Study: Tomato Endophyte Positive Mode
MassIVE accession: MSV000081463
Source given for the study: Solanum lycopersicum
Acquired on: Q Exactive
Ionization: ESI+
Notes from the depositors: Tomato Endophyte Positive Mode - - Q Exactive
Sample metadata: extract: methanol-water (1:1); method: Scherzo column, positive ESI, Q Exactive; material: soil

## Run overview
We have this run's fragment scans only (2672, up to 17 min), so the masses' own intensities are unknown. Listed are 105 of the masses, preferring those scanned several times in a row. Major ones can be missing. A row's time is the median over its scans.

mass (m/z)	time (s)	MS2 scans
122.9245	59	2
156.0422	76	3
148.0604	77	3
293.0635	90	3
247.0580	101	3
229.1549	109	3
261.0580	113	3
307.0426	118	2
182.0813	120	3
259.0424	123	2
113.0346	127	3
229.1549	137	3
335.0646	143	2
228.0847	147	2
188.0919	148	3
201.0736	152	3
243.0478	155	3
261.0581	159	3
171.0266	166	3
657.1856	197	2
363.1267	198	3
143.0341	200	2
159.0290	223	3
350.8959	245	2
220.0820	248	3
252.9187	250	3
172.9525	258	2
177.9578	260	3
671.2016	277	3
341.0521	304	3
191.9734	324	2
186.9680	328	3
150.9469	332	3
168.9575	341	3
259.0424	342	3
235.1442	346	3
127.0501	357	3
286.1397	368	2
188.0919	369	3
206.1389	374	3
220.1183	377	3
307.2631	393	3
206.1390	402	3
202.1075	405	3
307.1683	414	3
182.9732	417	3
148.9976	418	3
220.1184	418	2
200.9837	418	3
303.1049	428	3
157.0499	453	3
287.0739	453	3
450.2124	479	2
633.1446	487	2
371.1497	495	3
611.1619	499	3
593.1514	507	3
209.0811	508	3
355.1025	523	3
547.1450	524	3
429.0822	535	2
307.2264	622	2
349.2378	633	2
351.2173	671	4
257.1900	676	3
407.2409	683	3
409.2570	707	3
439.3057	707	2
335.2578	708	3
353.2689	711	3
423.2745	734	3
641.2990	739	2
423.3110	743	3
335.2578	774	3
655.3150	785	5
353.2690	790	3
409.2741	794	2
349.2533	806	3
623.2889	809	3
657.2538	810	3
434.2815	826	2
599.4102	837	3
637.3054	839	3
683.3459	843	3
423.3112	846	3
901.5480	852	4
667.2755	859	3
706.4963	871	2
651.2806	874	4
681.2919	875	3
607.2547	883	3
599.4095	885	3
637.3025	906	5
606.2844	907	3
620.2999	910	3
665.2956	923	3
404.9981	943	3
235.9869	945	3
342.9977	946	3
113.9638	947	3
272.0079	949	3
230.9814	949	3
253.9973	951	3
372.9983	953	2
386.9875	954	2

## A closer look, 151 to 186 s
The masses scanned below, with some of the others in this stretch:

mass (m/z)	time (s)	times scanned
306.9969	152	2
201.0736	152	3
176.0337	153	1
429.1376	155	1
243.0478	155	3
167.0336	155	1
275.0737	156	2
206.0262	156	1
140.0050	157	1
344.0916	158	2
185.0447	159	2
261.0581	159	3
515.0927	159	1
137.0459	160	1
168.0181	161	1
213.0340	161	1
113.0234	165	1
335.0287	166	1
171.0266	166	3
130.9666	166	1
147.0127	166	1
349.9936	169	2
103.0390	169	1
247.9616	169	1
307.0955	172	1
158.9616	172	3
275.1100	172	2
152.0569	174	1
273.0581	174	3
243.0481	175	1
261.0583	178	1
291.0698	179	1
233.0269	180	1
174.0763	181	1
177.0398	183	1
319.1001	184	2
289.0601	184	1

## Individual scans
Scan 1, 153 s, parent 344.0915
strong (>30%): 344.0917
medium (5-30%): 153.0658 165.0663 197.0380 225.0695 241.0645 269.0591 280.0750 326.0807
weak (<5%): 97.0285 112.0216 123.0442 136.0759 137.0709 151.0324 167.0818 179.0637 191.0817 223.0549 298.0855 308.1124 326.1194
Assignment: Ion C13H18N3O6S+, likely [M+H]+ of C13H17N3O6S; structure open. (p = 0.72).
Annotated peaks: 344.0917: C13H18N3O6S+ (precursor) | 326.0807: C13H16N3O5S+ (loss of H2O) | 298.0855: C12H16N3O4S+ (loss of CH2O2) | 280.0750: C12H14N3O3S+ (loss of CH2O2 + H2O) | 269.0591: C11H13N2O4S+ (loss of C2H5NO2) | 241.0645: C10H13N2O3S+ | 225.0695: C10H13N2O2S+ | 223.0549: C10H11N2O2S+ | 197.0380: C8H9N2O2S+ | 191.0817: C10H11N2O2+ | 165.0663: C8H9N2O2+ | 153.0658: C7H9N2O2+ | 151.0324: C7H7N2S+ | 112.0216: C5H6NS+

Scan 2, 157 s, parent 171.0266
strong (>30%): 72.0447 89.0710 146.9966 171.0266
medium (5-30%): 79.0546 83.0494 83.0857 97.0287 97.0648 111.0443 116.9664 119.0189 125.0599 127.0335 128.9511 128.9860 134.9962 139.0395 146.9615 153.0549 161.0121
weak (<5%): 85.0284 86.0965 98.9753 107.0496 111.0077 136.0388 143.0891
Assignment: Ion formula probably C5H8NaO5+. Another ion of the same compound would help confirm this. Some main peaks are unassigned, so the spectrum may be mixed.

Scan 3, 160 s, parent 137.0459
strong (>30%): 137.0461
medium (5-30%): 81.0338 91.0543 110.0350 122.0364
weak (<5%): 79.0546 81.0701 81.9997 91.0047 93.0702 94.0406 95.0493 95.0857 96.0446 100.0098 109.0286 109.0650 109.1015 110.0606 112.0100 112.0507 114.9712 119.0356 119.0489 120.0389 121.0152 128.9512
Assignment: Ion C5H5N4O+, likely [M+H]+ of C5H4N4O; structure open.

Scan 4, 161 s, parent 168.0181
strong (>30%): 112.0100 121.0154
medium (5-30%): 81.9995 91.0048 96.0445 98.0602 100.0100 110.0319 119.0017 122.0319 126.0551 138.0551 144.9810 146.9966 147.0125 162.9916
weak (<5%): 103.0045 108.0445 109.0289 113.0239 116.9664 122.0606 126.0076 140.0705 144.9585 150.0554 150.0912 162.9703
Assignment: No annotation.

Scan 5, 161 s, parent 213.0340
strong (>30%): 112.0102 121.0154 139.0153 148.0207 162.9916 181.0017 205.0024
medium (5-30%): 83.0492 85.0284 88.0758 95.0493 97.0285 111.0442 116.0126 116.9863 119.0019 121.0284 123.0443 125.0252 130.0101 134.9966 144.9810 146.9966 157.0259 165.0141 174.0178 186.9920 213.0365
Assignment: Fragments with one fitting formula: 123.0443 C7H7O2+, 111.0442 C6H7O2+, 97.0285 C5H5O2+, 95.0493 C6H7O+, 85.0284 C4H5O2+, 83.0492 C5H7O+.

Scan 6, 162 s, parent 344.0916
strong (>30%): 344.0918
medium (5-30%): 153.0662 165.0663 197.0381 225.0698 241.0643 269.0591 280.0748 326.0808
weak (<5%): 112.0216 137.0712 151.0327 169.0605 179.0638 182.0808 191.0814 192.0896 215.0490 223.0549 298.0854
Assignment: Ion C13H18N3O6S+, likely [M+H]+ of C13H17N3O6S; structure open. (p = 0.72).
Annotated peaks: 344.0918: C13H18N3O6S+ (precursor) | 326.0808: C13H16N3O5S+ (loss of H2O) | 298.0854: C12H16N3O4S+ (loss of CH2O2) | 280.0748: C12H14N3O3S+ (loss of CH2O2 + H2O) | 269.0591: C11H13N2O4S+ (loss of C2H5NO2) | 241.0643: C10H13N2O3S+ | 225.0698: C10H13N2O2S+ | 223.0549: C10H11N2O2S+ | 197.0381: C8H9N2O2S+ | 191.0814: C10H11N2O2+ | 165.0663: C8H9N2O2+ | 153.0662: C7H9N2O2+ | 151.0327: C7H7N2S+ | 112.0216: C5H6NS+

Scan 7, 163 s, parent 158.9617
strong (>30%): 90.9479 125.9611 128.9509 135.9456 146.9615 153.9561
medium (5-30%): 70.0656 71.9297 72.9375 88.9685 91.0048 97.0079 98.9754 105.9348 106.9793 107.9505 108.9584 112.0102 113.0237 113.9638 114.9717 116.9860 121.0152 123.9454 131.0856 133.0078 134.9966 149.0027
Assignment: Reads as salt cluster ion. (p = 0.80)

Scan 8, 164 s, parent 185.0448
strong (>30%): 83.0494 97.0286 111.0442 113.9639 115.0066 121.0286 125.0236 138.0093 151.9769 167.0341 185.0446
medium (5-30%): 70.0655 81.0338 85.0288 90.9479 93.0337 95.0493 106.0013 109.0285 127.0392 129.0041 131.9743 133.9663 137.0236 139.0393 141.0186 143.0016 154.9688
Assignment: Precursor ion composition C8H9O5+; no structure assigned.
Annotated peaks: 185.0446: C8H9O5+ (precursor) | 167.0341: C8H7O4+ (loss of H2O) | 141.0186: C6H5O4+ (loss of C2H4O) | 139.0393: C7H7O3+ (loss of CH2O2) | 137.0236: C7H5O3+ (loss of CH4O2) | 127.0392: C6H7O3+ (loss of C2H2O2) | 125.0236: C6H5O3+ (loss of C2H4O2) | 121.0286: C7H5O2+ (loss of CH2O2 + H2O) | 111.0442: C6H7O2+ (loss of C2H2O3) | 109.0285: C6H5O2+ (loss of C2H4O3) | 97.0286: C5H5O2+ (loss of C3H4O3) | 95.0493: C6H7O+ (loss of C2H2O4) | 93.0337: C6H5O+ (loss of C2H4O4) | 85.0288: C4H5O2+ | 83.0494: C5H7O+ | 81.0338: C5H5O+

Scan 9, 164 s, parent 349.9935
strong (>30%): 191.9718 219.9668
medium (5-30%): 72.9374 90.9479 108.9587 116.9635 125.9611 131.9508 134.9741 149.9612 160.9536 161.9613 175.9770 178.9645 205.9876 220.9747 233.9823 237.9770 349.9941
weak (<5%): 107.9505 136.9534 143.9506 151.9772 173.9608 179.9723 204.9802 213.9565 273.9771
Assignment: Reads as inorganic or metal-containing ion. (p = 0.80)

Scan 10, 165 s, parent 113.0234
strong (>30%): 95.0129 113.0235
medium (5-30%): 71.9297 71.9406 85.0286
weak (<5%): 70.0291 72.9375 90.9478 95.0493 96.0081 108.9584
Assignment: Tentatively 2-Furoic acid, O=C(O)c1ccco1 or a related isomer (C5H4O3, [M+H]+). (p = 0.53). Likely class: Furans.
Possible structures for C5H4O3 [M+H]+ (probability): 42% 2-Furoic acid, O=C(O)c1ccco1 | 3% 3-Furoic acid, O=C(O)c1ccoc1 | 55% none of these
Annotated peaks: 113.0235: C5H5O3+ (precursor) | 95.0129: C5H3O2+ (loss of H2O) | 85.0286: C4H5O2+ (loss of CO)

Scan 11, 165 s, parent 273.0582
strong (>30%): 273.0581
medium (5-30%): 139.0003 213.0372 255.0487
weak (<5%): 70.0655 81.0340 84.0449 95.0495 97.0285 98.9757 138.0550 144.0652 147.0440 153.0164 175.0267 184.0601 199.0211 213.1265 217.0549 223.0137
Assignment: Ion C9H14NaO8+, likely [M+Na]+ of C9H14O8; structure open. (p = 0.87).
Annotated peaks: 273.0581: C9H14NaO8+ (precursor) | 255.0487: C9H12NaO7+ (loss of H2O) | 213.0372: C7H10NaO6+ (loss of C2H4O2) | 199.0211: C6H8NaO6+ (loss of C3H6O2) | 153.0164: C5H6NaO4+ | 147.0440: C9H7O2+ | 139.0003: C4H4NaO4+ | 97.0285: C5H5O2+ | 95.0495: C6H7O+ | 81.0340: C5H5O+

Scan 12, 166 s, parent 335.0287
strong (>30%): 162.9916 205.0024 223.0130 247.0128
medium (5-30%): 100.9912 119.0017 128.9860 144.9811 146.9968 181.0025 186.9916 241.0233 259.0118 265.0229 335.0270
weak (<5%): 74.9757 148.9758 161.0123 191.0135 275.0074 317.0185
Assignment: Reads as metal adduct ion. (p = 0.90)

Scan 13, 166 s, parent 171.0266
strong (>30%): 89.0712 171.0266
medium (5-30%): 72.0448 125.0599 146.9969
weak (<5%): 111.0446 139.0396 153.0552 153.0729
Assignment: Ion formula probably C5H8NaO5+. This scan alone may not settle the call.

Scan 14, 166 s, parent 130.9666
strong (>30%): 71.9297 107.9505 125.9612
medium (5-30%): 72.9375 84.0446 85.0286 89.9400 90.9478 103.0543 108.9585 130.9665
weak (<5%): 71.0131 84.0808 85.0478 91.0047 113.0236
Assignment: Reads as inorganic or metal-containing ion. (p = 0.80)

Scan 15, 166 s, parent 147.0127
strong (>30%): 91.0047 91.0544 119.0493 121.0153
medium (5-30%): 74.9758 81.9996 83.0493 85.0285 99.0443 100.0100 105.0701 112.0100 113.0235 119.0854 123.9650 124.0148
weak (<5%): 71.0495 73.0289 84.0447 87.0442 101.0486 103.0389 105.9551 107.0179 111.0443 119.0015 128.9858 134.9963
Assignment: Fragments with one fitting formula: 113.0235 C5H5O3+, 99.0443 C5H7O2+, 85.0285 C4H5O2+, 83.0493 C5H7O+.

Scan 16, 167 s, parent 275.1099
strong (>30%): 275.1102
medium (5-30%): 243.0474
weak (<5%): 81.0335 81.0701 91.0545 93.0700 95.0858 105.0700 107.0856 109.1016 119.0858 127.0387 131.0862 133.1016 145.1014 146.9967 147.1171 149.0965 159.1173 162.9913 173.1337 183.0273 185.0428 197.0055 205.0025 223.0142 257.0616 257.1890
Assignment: Composition C10H20NaO7+; not identified further. This scan alone may not settle the call.

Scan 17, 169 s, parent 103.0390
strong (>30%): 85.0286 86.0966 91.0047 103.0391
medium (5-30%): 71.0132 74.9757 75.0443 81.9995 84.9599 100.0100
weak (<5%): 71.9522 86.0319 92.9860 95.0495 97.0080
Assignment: Mass differences fit H2O to 85.0286, CH4O to 71.0132. Fragments with one fitting formula: 85.0286 C4H5O2+, 75.0443 C3H7O2+, 71.0132 C3H3O2+.

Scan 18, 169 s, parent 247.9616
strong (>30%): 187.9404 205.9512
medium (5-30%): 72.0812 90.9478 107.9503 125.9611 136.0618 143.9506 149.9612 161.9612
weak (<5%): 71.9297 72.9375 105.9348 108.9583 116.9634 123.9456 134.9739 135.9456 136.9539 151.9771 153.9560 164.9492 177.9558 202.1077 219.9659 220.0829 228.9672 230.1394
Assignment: Reads as inorganic or metal-containing ion. (p = 0.80)

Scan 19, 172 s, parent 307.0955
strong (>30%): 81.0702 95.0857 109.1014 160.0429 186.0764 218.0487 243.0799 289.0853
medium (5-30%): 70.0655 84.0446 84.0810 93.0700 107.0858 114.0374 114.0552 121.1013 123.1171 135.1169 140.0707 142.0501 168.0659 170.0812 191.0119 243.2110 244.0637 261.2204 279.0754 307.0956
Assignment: Ion formula probably C11H19N2O6S+. (p = 0.52).
Annotated peaks: 307.0956: C11H19N2O6S+ (precursor) | 289.0853: C11H17N2O5S+ (loss of H2O) | 244.0637: C10H14NO4S+ (loss of CH5NO2) | 243.0799: C10H15N2O3S+ (loss of CH2O2 + H2O) | 218.0487: C8H12NO4S+ (loss of C3H7NO2) | 191.0119: C5H7N2O4S+ | 186.0764: C8H12NO4+ | 170.0812: C8H12NO3+ | 168.0659: C8H10NO3+ | 160.0429: C6H10NO2S+ | 142.0501: C6H8NO3+ | 140.0707: C7H10NO2+ | 135.1169: C10H15+ | 123.1171: C9H15+ | 121.1013: C9H13+ | 114.0552: C5H8NO2+ | 114.0374: C5H8NS+ | 109.1014: C8H13+ | 107.0858: C8H11+ | 95.0857: C7H11+ | 93.0700: C7H9+ | 84.0810: C5H10N+ | 84.0446: C4H6NO+ | 81.0702: C6H9+ | 70.0655: C4H8N+

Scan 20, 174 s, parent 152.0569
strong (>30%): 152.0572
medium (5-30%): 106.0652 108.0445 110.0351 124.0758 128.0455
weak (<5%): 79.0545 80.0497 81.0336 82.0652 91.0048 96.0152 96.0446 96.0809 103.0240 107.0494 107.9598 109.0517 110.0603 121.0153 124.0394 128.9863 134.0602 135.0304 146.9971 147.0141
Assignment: Composition C5H6N5O+; not identified further.

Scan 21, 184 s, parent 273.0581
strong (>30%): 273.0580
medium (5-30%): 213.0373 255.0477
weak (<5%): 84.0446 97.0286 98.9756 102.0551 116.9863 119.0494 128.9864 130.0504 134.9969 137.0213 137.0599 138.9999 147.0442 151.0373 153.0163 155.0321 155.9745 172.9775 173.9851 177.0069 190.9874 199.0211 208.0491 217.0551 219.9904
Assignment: Ion C9H14NaO8+, likely [M+Na]+ of C9H14O8; structure open. (p = 0.88).
Annotated peaks: 273.0580: C9H14NaO8+ (precursor) | 255.0477: C9H12NaO7+ (loss of H2O) | 213.0373: C7H10NaO6+ (loss of C2H4O2) | 199.0211: C6H8NaO6+ (loss of C3H6O2) | 153.0163: C5H6NaO4+ | 147.0442: C9H7O2+ | 138.9999: C4H4NaO4+

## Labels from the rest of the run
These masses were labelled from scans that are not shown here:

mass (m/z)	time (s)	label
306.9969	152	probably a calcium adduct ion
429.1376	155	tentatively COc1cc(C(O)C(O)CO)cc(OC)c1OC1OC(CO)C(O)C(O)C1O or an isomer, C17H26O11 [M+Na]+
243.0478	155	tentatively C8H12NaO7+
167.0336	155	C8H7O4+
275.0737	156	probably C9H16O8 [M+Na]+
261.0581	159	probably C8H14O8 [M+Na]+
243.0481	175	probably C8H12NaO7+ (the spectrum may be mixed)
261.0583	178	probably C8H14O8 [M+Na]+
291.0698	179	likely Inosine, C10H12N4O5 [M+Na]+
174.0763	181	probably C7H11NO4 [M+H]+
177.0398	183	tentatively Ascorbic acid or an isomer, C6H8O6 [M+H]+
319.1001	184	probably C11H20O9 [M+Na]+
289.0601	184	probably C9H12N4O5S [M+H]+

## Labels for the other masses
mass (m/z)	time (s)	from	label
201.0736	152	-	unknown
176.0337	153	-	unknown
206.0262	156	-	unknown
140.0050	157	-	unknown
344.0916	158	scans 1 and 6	probably C13H17N3O6S [M+H]+
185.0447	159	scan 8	C8H9O5+
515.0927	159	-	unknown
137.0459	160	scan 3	probably C5H4N4O [M+H]+
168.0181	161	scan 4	unknown
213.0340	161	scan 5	unknown
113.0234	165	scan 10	tentatively 2-Furoic acid or an isomer, C5H4O3 [M+H]+
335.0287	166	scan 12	probably a metal adduct ion
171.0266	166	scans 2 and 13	tentatively C5H8NaO5+ (the spectrum may be mixed)
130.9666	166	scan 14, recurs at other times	probably an inorganic or metal-containing ion (perhaps background, or a peak's tail)
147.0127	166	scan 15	unknown
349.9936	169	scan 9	probably an inorganic or metal-containing ion
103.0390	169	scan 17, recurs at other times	unknown (perhaps background, or a peak's tail)
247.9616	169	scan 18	probably an inorganic or metal-containing ion
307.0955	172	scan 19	tentatively C11H19N2O6S+
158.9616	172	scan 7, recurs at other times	probably a salt cluster ion (perhaps background, or a peak's tail)
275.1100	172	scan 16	probably C10H20NaO7+
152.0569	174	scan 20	probably C5H6N5O+
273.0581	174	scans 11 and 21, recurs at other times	probably C9H14O8 [M+Na]+ (perhaps background, or a peak's tail)
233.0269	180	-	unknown